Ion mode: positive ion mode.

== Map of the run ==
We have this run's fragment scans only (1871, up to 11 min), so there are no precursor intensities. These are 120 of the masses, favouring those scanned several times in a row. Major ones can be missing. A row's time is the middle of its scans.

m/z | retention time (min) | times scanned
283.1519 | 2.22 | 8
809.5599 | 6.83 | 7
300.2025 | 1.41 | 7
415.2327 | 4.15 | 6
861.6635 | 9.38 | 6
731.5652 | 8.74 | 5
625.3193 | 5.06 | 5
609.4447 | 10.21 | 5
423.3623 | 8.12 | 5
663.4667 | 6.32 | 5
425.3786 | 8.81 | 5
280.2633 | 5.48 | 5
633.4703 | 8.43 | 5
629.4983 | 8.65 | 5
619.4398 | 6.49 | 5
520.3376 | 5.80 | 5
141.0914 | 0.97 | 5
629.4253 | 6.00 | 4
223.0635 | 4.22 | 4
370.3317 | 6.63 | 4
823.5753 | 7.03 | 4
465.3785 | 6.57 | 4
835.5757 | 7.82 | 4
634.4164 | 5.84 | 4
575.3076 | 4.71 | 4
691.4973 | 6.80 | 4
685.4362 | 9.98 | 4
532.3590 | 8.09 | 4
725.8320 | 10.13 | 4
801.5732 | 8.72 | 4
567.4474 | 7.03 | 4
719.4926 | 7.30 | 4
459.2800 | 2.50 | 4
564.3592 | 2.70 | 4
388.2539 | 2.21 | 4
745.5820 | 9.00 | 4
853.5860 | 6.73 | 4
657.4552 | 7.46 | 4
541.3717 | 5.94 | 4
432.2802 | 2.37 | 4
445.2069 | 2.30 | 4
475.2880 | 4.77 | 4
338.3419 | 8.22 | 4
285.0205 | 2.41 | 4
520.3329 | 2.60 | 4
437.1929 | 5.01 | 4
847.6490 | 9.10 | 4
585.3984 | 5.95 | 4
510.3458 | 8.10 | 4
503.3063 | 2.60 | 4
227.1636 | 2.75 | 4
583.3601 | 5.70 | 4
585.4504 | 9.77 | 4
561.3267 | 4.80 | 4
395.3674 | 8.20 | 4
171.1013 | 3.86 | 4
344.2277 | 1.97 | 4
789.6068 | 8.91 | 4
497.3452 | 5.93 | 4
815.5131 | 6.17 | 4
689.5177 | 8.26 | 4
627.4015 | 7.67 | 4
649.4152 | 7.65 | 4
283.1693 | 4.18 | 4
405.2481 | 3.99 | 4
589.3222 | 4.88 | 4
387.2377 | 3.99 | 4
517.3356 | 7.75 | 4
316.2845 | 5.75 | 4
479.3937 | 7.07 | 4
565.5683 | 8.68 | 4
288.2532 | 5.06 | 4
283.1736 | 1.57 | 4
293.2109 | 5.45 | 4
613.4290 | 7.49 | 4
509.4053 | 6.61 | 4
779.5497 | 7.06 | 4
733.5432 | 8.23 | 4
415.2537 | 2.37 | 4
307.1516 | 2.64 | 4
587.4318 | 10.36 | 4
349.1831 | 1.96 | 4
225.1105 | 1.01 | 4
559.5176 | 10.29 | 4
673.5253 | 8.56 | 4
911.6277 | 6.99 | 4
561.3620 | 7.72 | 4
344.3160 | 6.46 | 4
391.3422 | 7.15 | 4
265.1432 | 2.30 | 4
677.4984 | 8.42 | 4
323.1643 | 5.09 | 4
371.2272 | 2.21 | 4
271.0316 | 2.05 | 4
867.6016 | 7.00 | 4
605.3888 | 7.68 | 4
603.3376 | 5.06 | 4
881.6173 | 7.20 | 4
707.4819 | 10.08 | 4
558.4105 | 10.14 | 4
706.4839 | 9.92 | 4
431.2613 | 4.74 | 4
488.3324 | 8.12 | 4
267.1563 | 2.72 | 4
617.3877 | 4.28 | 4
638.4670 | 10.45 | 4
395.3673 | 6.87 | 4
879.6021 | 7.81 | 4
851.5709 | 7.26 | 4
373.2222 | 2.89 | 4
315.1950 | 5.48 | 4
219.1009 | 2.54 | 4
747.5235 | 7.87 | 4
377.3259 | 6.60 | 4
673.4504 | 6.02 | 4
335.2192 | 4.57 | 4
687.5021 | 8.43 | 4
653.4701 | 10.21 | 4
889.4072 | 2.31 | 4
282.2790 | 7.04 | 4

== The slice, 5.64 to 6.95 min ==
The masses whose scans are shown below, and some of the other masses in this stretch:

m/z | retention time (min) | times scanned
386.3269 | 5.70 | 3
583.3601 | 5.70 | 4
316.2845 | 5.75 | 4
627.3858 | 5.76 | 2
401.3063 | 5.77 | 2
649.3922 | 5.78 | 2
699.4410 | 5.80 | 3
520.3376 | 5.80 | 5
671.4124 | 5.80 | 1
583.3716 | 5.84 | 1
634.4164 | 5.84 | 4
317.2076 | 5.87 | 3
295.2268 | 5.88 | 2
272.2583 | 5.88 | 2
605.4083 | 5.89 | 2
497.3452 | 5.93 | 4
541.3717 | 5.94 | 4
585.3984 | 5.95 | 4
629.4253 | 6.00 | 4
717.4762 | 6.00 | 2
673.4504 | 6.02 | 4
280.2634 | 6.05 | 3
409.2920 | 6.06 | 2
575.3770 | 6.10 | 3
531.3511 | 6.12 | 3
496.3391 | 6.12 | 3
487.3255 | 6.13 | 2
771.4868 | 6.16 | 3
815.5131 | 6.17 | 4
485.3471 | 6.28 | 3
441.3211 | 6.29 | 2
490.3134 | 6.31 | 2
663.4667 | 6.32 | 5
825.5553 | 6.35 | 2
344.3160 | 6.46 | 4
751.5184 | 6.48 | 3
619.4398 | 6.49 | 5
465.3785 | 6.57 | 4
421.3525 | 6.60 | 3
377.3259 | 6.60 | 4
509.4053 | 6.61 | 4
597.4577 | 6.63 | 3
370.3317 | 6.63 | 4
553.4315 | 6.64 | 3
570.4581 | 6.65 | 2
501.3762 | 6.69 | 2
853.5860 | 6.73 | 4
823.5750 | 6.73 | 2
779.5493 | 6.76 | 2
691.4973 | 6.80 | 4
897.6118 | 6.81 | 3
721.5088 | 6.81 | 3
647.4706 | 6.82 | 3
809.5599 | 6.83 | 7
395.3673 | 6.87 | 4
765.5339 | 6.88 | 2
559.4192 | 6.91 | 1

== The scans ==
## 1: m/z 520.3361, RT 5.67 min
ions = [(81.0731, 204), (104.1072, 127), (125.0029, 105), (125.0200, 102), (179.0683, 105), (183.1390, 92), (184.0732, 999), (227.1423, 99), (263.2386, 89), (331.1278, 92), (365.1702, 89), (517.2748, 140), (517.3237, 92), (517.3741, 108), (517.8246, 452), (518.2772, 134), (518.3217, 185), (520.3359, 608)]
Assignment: By mass alone: 104.1072 C5H14NO+.

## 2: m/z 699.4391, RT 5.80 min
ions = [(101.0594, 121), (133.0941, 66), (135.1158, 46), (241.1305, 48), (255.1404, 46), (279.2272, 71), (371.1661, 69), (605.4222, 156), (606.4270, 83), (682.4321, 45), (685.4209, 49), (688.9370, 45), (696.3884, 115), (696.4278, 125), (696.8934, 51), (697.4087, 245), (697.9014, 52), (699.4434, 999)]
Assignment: No annotation.

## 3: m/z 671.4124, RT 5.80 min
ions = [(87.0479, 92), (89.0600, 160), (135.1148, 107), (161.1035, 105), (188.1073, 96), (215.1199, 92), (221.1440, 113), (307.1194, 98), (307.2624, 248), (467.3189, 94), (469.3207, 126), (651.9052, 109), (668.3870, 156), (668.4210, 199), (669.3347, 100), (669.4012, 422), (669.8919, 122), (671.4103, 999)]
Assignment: Tentative composition C37H60NaO9+. A better scan would help confirm this.

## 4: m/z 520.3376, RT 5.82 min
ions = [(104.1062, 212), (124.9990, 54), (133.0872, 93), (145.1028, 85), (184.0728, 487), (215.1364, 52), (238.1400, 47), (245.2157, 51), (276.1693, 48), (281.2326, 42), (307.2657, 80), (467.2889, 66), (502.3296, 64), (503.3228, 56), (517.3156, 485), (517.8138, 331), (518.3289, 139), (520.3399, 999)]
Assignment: Lipid: LPC 18:2 (C26H50NO7P, [M+H]+).
Peak formulas, by exact mass:
- 104.1062: C5H14NO+
- 124.9990: C2H6O4P+
- 184.0728: C5H15NO4P+
- 502.3296: C26H49NO6P+ (H2O lost)
- 520.3399: precursor

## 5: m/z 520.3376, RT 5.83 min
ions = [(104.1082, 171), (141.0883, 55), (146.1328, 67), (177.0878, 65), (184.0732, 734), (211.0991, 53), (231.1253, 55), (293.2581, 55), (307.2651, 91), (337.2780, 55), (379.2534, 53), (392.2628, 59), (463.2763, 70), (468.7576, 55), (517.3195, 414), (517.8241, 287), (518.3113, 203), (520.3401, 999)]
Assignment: Lipid: LPC 18:2 (C26H50NO7P, [M+H]+). Double-bond position and branching are not determined.
Peak formulas, by exact mass:
- 184.0732: C5H15NO4P+
- 520.3401: precursor

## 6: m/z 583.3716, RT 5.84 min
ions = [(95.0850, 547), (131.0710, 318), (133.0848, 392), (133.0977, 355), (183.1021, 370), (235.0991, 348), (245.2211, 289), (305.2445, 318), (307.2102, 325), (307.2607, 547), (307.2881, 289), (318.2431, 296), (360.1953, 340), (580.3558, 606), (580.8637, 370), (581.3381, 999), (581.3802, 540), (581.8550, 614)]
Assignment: By mass alone: 95.0850 C7H11+.

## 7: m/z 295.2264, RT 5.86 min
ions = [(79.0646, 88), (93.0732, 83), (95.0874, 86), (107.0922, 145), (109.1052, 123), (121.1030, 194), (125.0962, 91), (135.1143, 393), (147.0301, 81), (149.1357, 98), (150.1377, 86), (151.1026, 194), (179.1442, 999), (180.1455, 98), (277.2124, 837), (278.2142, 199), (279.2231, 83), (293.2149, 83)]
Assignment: Composition C18H31O3+; not identified further.

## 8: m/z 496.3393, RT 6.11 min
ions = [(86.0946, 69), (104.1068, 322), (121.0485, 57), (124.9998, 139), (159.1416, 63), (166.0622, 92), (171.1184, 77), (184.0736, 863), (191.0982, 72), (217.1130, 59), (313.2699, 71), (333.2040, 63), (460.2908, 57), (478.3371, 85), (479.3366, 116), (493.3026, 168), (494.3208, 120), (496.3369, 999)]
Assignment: Fragments are those of a lysophosphatidylcholine. Mass fits LPC 16:0, C24H50NO7P, as [M+H]+. Branching and the place of the chain on the backbone are not determined.
Peak formulas, by exact mass:
- 104.1068: C5H14NO+
- 121.0485: C4H9O4+
- 124.9998: C2H6O4P+
- 166.0622: C5H13NO3P+
- 184.0736: C5H15NO4P+
- 496.3369: precursor

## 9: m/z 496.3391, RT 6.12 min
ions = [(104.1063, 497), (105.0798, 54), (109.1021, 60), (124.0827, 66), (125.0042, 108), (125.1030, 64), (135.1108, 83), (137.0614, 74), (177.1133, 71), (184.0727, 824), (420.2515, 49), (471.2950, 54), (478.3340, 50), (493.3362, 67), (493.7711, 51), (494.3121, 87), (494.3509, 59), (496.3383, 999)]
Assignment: LPC 16:0, C24H50NO7P, [M+H]+; lysophosphatidylcholine by its class-specific fragments.
Peak formulas, by exact mass:
- 104.1063: C5H14NO+
- 184.0727: C5H15NO4P+
- 496.3383: precursor

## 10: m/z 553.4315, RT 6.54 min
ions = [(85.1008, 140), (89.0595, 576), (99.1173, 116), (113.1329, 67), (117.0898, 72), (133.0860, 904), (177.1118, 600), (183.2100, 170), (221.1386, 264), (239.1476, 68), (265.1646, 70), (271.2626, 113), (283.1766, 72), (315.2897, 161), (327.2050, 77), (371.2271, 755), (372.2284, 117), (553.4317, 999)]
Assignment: Ion C29H61O9+, likely [M+H]+ of C29H60O9; structure open. Estimated probability 0.98. Class: Organooxygen compounds.
Peak formulas, by exact mass:
- 85.1008: C6H13+
- 89.0595: C4H9O2+
- 99.1173: C7H15+
- 113.1329: C8H17+
- 133.0860: C6H13O3+
- 177.1118: C8H17O4+
- 183.2100: C13H27+
- 221.1386: C10H21O5+
- 239.1476: C10H23O6+
- 265.1646: C12H25O6+
- 271.2626: C17H35O2+
- 315.2897: C19H39O3+
- 371.2271: C16H35O9+
- 553.4317: precursor
Chance of each structure for C29H60O9 [M+H]+:
- CCCCCCCCCCCCCOCCOCCOCCOCCOCCOCCOCCOCCO, p=36%
- CC(C)CCCCCCCCCCOCCOCCOCCOCCOCCOCCOCCOCCO, p=5%
- something else, p=59%

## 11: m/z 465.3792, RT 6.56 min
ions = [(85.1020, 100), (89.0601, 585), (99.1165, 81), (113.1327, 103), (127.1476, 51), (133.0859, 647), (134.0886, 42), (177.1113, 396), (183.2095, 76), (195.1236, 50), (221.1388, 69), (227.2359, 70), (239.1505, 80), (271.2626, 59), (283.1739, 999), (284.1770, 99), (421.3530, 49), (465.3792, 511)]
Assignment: Ion C25H53O7+, likely [M+H]+ of C25H52O7; structure open. Estimated probability 0.99.
Peak formulas, by exact mass:
- 85.1020: C6H13+
- 99.1165: C7H15+
- 113.1327: C8H17+
- 127.1476: C9H19+
- 227.2359: C15H31O+
- 271.2626: C17H35O2+
- 283.1739: C12H27O7+
- 421.3530: C23H49O6+ (C2H4O lost)
- 465.3792: precursor
Chance of each structure for C25H52O7 [M+H]+:
- CCCCCCCCCCCCCOCCOCCOCCOCCOCCOCCO, p=34%
- CC(C)CCCCCCCCCCOCCOCCOCCOCCOCCOCCO, p=13%
- something else, p=53%

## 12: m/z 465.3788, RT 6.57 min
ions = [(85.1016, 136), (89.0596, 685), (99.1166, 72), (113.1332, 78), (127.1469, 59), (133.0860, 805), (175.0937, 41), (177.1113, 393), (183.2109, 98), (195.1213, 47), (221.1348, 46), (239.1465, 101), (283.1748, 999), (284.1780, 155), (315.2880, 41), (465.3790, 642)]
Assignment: Ion C25H53O7+, likely [M+H]+ of C25H52O7; structure open. Estimated probability 0.99.
Peak formulas, by exact mass:
- 85.1016: C6H13+
- 99.1166: C7H15+
- 113.1332: C8H17+
- 183.2109: C13H27+
- 283.1748: C12H27O7+
- 315.2880: C19H39O3+
- 465.3790: precursor
Chance of each structure for C25H52O7 [M+H]+:
- CCCCCCCCCCCCCOCCOCCOCCOCCOCCOCCO, p=34%
- CC(C)CCCCCCCCCCOCCOCCOCCOCCOCCOCCO, p=13%
- something else, p=53%

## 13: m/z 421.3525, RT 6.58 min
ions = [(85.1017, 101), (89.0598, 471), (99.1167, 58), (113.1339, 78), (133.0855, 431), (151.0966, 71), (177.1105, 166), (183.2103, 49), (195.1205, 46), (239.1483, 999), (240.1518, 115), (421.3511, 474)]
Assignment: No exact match. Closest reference: Laureth-5, CCCCCCCCCCCCOCCOCCOCCOCCOCCO ([M+H]+ 407.3367), shifted by +14.0157 (+CH2). That gives C23H48O6 ([M+H]+). Probably one more CH2 (methylated form or homolog); the site is not known. Treat the relationship as a lead only.
Peak formulas, by exact mass:
- 85.1017: C6H13+
- 99.1167: C7H15+
- 151.0966: C6H15O4+
- 183.2103: C13H27+
- 239.1483: C10H23O6+
- 421.3511: precursor

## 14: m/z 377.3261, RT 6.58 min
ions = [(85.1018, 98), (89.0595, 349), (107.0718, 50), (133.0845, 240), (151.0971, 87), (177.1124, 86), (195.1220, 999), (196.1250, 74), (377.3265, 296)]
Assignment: Ion C21H45O5+, likely [M+H]+ of C21H44O5; structure open. Estimated probability 0.99.
Peak formulas, by exact mass:
- 85.1018: C6H13+
- 151.0971: C6H15O4+
- 195.1220: C8H19O5+
- 377.3265: precursor
Chance of each structure for C21H44O5 [M+H]+:
- 2-[2-[2-(2-tridecoxyethoxy)ethoxy]ethoxy]ethanol, CCCCCCCCCCCCCOCCOCCOCCOCCO, p=43%
- 2-[2-[2-[2-(11-methyldodecoxy)ethoxy]ethoxy]ethoxy]ethanol, CC(C)CCCCCCCCCCOCCOCCOCCOCCO, p=5%
- something else, p=52%

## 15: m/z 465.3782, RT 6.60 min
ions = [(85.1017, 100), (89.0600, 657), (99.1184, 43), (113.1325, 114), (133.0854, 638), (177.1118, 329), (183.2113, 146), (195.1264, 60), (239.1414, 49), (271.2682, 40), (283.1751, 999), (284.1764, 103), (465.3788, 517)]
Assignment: Ion C25H53O7+, likely [M+H]+ of C25H52O7; structure open. Estimated probability 0.99.
Peak formulas, by exact mass:
- 85.1017: C6H13+
- 113.1325: C8H17+
- 183.2113: C13H27+
- 283.1751: C12H27O7+
- 465.3788: precursor
Chance of each structure for C25H52O7 [M+H]+:
- CCCCCCCCCCCCCOCCOCCOCCOCCOCCOCCO, p=34%
- CC(C)CCCCCCCCCCOCCOCCOCCOCCOCCOCCO, p=13%
- something else, p=53%

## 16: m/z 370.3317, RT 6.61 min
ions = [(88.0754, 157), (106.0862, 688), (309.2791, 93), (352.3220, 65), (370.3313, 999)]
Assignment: C22H43NO3, [M+H]+: FA 18:1 amide of diethanolamine or an isomer (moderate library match).
Peak formulas, by exact mass:
- 88.0754: C4H10NO+
- 106.0862: C4H12NO2+
- 309.2791: C20H37O2+ (C2H7NO lost)
- 352.3220: C22H42NO2+ (H2O lost)
- 370.3313: precursor

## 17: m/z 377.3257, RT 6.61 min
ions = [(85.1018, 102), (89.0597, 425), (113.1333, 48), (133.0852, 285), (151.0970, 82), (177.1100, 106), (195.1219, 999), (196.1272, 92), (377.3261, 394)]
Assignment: Ion C21H45O5+, likely [M+H]+ of C21H44O5; structure open. Estimated probability 0.98. Class: Organooxygen compounds.
Peak formulas, by exact mass:
- 85.1018: C6H13+
- 113.1333: C8H17+
- 151.0970: C6H15O4+
- 195.1219: C8H19O5+
- 377.3261: precursor
Chance of each structure for C21H44O5 [M+H]+:
- 2-[2-[2-(2-tridecoxyethoxy)ethoxy]ethoxy]ethanol, CCCCCCCCCCCCCOCCOCCOCCOCCO, p=43%
- 2-[2-[2-[2-(11-methyldodecoxy)ethoxy]ethoxy]ethoxy]ethanol, CC(C)CCCCCCCCCCOCCOCCOCCOCCO, p=5%
- something else, p=52%

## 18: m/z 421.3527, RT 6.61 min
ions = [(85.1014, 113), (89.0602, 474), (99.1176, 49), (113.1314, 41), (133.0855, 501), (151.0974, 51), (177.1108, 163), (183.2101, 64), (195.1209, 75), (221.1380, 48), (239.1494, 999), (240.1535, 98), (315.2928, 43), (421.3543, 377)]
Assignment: Ion C23H49O6+, likely [M+H]+ of C23H48O6; structure open. Estimated probability 0.97. Class: Organooxygen compounds.
Peak formulas, by exact mass:
- 85.1014: C6H13+
- 99.1176: C7H15+
- 113.1314: C8H17+
- 183.2101: C13H27+
- 239.1494: C10H23O6+
- 421.3543: precursor
Chance of each structure for C23H48O6 [M+H]+:
- 2-[2-[2-[2-(2-tridecoxyethoxy)ethoxy]ethoxy]ethoxy]ethanol, CCCCCCCCCCCCCOCCOCCOCCOCCOCCO, p=46%
- CC(C)CC(C)CC(C)CC(C)COCCOCCOCCOCCOCCO, p=4%
- CC(C)CC(C)CCCC(C)CCOCCOCCOCCOCCOCCO, p=3%
- something else, p=47%

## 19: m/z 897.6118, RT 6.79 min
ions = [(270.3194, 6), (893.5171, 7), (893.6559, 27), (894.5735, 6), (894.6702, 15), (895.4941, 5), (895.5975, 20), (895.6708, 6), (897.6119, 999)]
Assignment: Tentative composition C44H90NaO16+. Another ion of the same compound would help confirm this.

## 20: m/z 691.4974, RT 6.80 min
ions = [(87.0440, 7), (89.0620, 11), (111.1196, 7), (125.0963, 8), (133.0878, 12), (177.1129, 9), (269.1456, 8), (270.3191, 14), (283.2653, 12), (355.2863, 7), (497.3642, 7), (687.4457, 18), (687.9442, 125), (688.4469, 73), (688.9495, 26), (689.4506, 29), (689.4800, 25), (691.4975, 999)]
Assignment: By mass alone: 125.0963 C8H13O+, 87.0440 C4H7O2+.

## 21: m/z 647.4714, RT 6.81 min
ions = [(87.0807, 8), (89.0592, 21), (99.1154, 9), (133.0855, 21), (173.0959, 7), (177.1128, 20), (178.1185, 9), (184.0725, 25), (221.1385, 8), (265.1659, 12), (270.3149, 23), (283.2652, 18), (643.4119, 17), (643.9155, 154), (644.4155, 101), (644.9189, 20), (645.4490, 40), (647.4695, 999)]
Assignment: By mass alone: 89.0592 C4H9O2+, 87.0807 C5H11O+.

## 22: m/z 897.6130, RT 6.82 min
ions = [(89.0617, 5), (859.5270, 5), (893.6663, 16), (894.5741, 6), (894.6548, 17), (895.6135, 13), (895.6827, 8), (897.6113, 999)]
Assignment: Tentative composition C44H90NaO16+. Another ion of the same compound would help confirm this.

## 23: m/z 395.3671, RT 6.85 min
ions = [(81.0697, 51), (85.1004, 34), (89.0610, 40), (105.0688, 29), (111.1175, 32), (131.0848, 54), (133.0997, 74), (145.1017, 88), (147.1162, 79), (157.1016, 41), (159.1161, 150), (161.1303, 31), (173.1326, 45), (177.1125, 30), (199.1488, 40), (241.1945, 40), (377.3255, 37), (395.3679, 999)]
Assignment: Tentative composition C29H47+. Estimated probability 0.88. Class: Steroids and steroid derivatives.
Peak formulas, by exact mass:
- 81.0697: C6H9+
- 85.1004: C6H13+
- 105.0688: C8H9+
- 111.1175: C8H15+
- 131.0848: C10H11+
- 145.1017: C11H13+
- 147.1162: C11H15+
- 157.1016: C12H13+
- 159.1161: C12H15+
- 173.1326: C13H17+
- 199.1488: C15H19+
- 241.1945: C18H25+
- 395.3679: precursor
Chance of each structure:
- Ikshusterol, CCC(CCC(C)C1CCC2C3C(O)C=C4CC(O)CCC4(C)C3CCC12C)C(C)C as [M+H-2H2O]+, p=19%
- Stigmast-4-ene-3,6-diol, CCC(CCC(C)C1CCC2C3CC(O)C4=CC(O)CCC4(C)C3CCC12C)C(C)C as [M+H-2H2O]+, p=4%
- CCC(CCC(C)C1CCC2C3C=CC4=CC=CCC4(C)C3CCC12C)C(C)C as [M+H]+, p=4%
- something else, p=73%

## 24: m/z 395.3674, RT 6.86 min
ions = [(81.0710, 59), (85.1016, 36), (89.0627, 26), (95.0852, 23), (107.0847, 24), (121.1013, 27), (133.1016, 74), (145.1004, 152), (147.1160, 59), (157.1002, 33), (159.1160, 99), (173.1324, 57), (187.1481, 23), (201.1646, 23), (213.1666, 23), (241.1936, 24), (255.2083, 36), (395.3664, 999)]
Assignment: Tentative composition C29H47+. Estimated probability 0.88.
Peak formulas, by exact mass:
- 85.1016: C6H13+
- 95.0852: C7H11+
- 107.0847: C8H11+
- 121.1013: C9H13+
- 133.1016: C10H13+
- 145.1004: C11H13+
- 147.1160: C11H15+
- 157.1002: C12H13+
- 159.1160: C12H15+
- 173.1324: C13H17+
- 187.1481: C14H19+
- 395.3664: precursor
Chance of each structure:
- Ikshusterol, CCC(CCC(C)C1CCC2C3C(O)C=C4CC(O)CCC4(C)C3CCC12C)C(C)C as [M+H-2H2O]+, p=19%
- Stigmast-4-ene-3,6-diol, CCC(CCC(C)C1CCC2C3CC(O)C4=CC(O)CCC4(C)C3CCC12C)C(C)C as [M+H-2H2O]+, p=4%
- CCC(CCC(C)C1CCC2C3C=CC4=CC=CCC4(C)C3CCC12C)C(C)C as [M+H]+, p=4%
- something else, p=73%

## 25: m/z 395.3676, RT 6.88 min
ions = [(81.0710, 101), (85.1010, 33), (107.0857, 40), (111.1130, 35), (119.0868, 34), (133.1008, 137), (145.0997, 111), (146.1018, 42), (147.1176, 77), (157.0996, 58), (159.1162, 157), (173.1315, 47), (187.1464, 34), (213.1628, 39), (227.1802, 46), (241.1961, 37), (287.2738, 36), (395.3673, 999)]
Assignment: Tentative composition C29H47+. Estimated probability 0.88. Class: Steroids and steroid derivatives.
Peak formulas, by exact mass:
- 85.1010: C6H13+
- 107.0857: C8H11+
- 133.1008: C10H13+
- 147.1176: C11H15+
- 159.1162: C12H15+
- 173.1315: C13H17+
- 213.1628: C16H21+
- 227.1802: C17H23+
- 287.2738: C21H35+
- 395.3673: precursor
Chance of each structure:
- Ikshusterol, CCC(CCC(C)C1CCC2C3C(O)C=C4CC(O)CCC4(C)C3CCC12C)C(C)C as [M+H-2H2O]+, p=19%
- Stigmast-4-ene-3,6-diol, CCC(CCC(C)C1CCC2C3CC(O)C4=CC(O)CCC4(C)C3CCC12C)C(C)C as [M+H-2H2O]+, p=4%
- CCC(CCC(C)C1CCC2C3C=CC4=CC=CCC4(C)C3CCC12C)C(C)C as [M+H]+, p=4%
- something else, p=73%

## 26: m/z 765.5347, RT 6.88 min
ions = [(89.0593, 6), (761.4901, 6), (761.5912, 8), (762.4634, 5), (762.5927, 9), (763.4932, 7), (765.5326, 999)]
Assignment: Tentative composition C38H78NaO13+. Another ion of the same compound would help confirm this.

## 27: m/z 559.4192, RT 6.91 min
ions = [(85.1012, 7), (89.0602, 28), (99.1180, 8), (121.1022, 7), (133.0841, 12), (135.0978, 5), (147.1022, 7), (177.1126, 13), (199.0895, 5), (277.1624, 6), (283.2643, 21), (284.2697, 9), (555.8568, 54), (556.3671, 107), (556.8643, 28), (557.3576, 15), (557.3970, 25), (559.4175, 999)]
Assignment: By mass alone: 89.0602 C4H9O2+, 85.1012 C6H13+. Often a marker: 89.0602 (polyethylene glycol unit); isomers are possible.

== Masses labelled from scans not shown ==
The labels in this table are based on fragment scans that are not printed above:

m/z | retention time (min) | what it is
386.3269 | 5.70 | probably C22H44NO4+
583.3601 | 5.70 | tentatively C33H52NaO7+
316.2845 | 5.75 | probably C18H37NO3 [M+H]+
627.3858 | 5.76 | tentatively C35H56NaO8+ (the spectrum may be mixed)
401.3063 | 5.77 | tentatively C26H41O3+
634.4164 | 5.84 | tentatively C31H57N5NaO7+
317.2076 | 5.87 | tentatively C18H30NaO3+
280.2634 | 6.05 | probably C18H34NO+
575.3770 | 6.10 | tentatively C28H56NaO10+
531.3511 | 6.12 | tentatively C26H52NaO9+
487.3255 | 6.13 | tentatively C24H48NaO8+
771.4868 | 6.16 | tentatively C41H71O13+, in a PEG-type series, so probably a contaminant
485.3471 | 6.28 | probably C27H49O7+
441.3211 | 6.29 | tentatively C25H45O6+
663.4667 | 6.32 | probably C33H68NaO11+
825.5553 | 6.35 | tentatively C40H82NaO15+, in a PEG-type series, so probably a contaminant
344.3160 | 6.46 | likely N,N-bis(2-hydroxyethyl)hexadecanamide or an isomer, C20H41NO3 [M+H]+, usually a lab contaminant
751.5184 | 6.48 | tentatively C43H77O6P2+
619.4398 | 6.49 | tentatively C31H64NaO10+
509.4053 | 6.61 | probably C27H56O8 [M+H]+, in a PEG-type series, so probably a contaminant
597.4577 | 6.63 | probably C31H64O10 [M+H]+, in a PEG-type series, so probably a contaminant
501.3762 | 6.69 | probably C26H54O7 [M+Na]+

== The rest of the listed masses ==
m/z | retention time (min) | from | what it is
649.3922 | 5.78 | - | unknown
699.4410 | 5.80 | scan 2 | unknown
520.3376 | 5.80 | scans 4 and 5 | LPC 18:2, C26H50NO7P [M+H]+
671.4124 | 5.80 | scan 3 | tentatively C37H60NaO9+
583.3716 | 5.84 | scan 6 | unknown
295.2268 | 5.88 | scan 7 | probably C18H31O3+
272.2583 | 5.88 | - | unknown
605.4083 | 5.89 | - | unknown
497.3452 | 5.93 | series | likely an ethoxylated polymer, in a series with steps of C2H4O
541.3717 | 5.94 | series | likely an ethoxylated polymer, in a series with steps of C2H4O
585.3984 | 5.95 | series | likely an ethoxylated polymer, in a series with steps of C2H4O
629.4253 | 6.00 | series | likely an ethoxylated polymer, in a series with steps of C2H4O
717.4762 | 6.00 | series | likely an ethoxylated polymer, in a series with steps of C2H4O
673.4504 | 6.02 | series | likely an ethoxylated polymer, in a series with steps of C2H4O
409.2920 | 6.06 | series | likely an ethoxylated polymer, in a series with steps of C2H4O
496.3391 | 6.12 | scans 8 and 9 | LPC 16:0, C24H50NO7P [M+H]+
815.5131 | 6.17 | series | likely an ethoxylated polymer, in a series with steps of C2H4O
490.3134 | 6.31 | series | likely an ethoxylated polymer, in a series with steps of C2H4O
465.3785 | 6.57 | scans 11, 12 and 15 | probably C25H52O7 [M+H]+, in a PEG-type series, so probably a contaminant
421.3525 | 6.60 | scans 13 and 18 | probably C23H48O6 [M+H]+, in a PEG-type series, so probably a contaminant
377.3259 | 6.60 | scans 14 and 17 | probably C21H44O5 [M+H]+, in a PEG-type series, so probably a contaminant
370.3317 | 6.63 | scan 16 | tentatively FA 18:1 amide of diethanolamine or an isomer, C22H43NO3 [M+H]+, usually a lab contaminant
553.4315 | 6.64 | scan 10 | probably C29H60O9 [M+H]+, in a PEG-type series, so probably a contaminant
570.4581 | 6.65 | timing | probably [M+NH4]+ of the molecule that gives 553.4315 (C29H60O9), in a PEG-type series, so probably a contaminant
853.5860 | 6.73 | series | likely an ethoxylated polymer, in a series with steps of C2H4O
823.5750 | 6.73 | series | likely an ethoxylated polymer, in a series with steps of C2H4O
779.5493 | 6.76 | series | likely an ethoxylated polymer, in a series with steps of C2H4O
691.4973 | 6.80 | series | likely an ethoxylated polymer, in a series with steps of C2H4O
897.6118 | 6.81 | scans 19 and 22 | tentatively C44H90NaO16+, in a PEG-type series, so probably a contaminant
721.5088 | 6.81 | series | likely an ethoxylated polymer, in a series with steps of C2H4O
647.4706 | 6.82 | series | likely an ethoxylated polymer, in a series with steps of C2H4O
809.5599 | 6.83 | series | likely an ethoxylated polymer, in a series with steps of C2H4O
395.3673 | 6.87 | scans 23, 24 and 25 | tentatively C29H47+
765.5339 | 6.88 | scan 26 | tentatively C38H78NaO13+, in a PEG-type series, so probably a contaminant
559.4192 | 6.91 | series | likely an ethoxylated polymer, in a series with steps of C2H4O

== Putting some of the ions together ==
- At 6.64 min, 2 masses probably come from one molecule, C29H60O9, in a PEG-type series, so probably a contaminant: 553.4315 [M+H]+ and 570.4581 [M+NH4]+.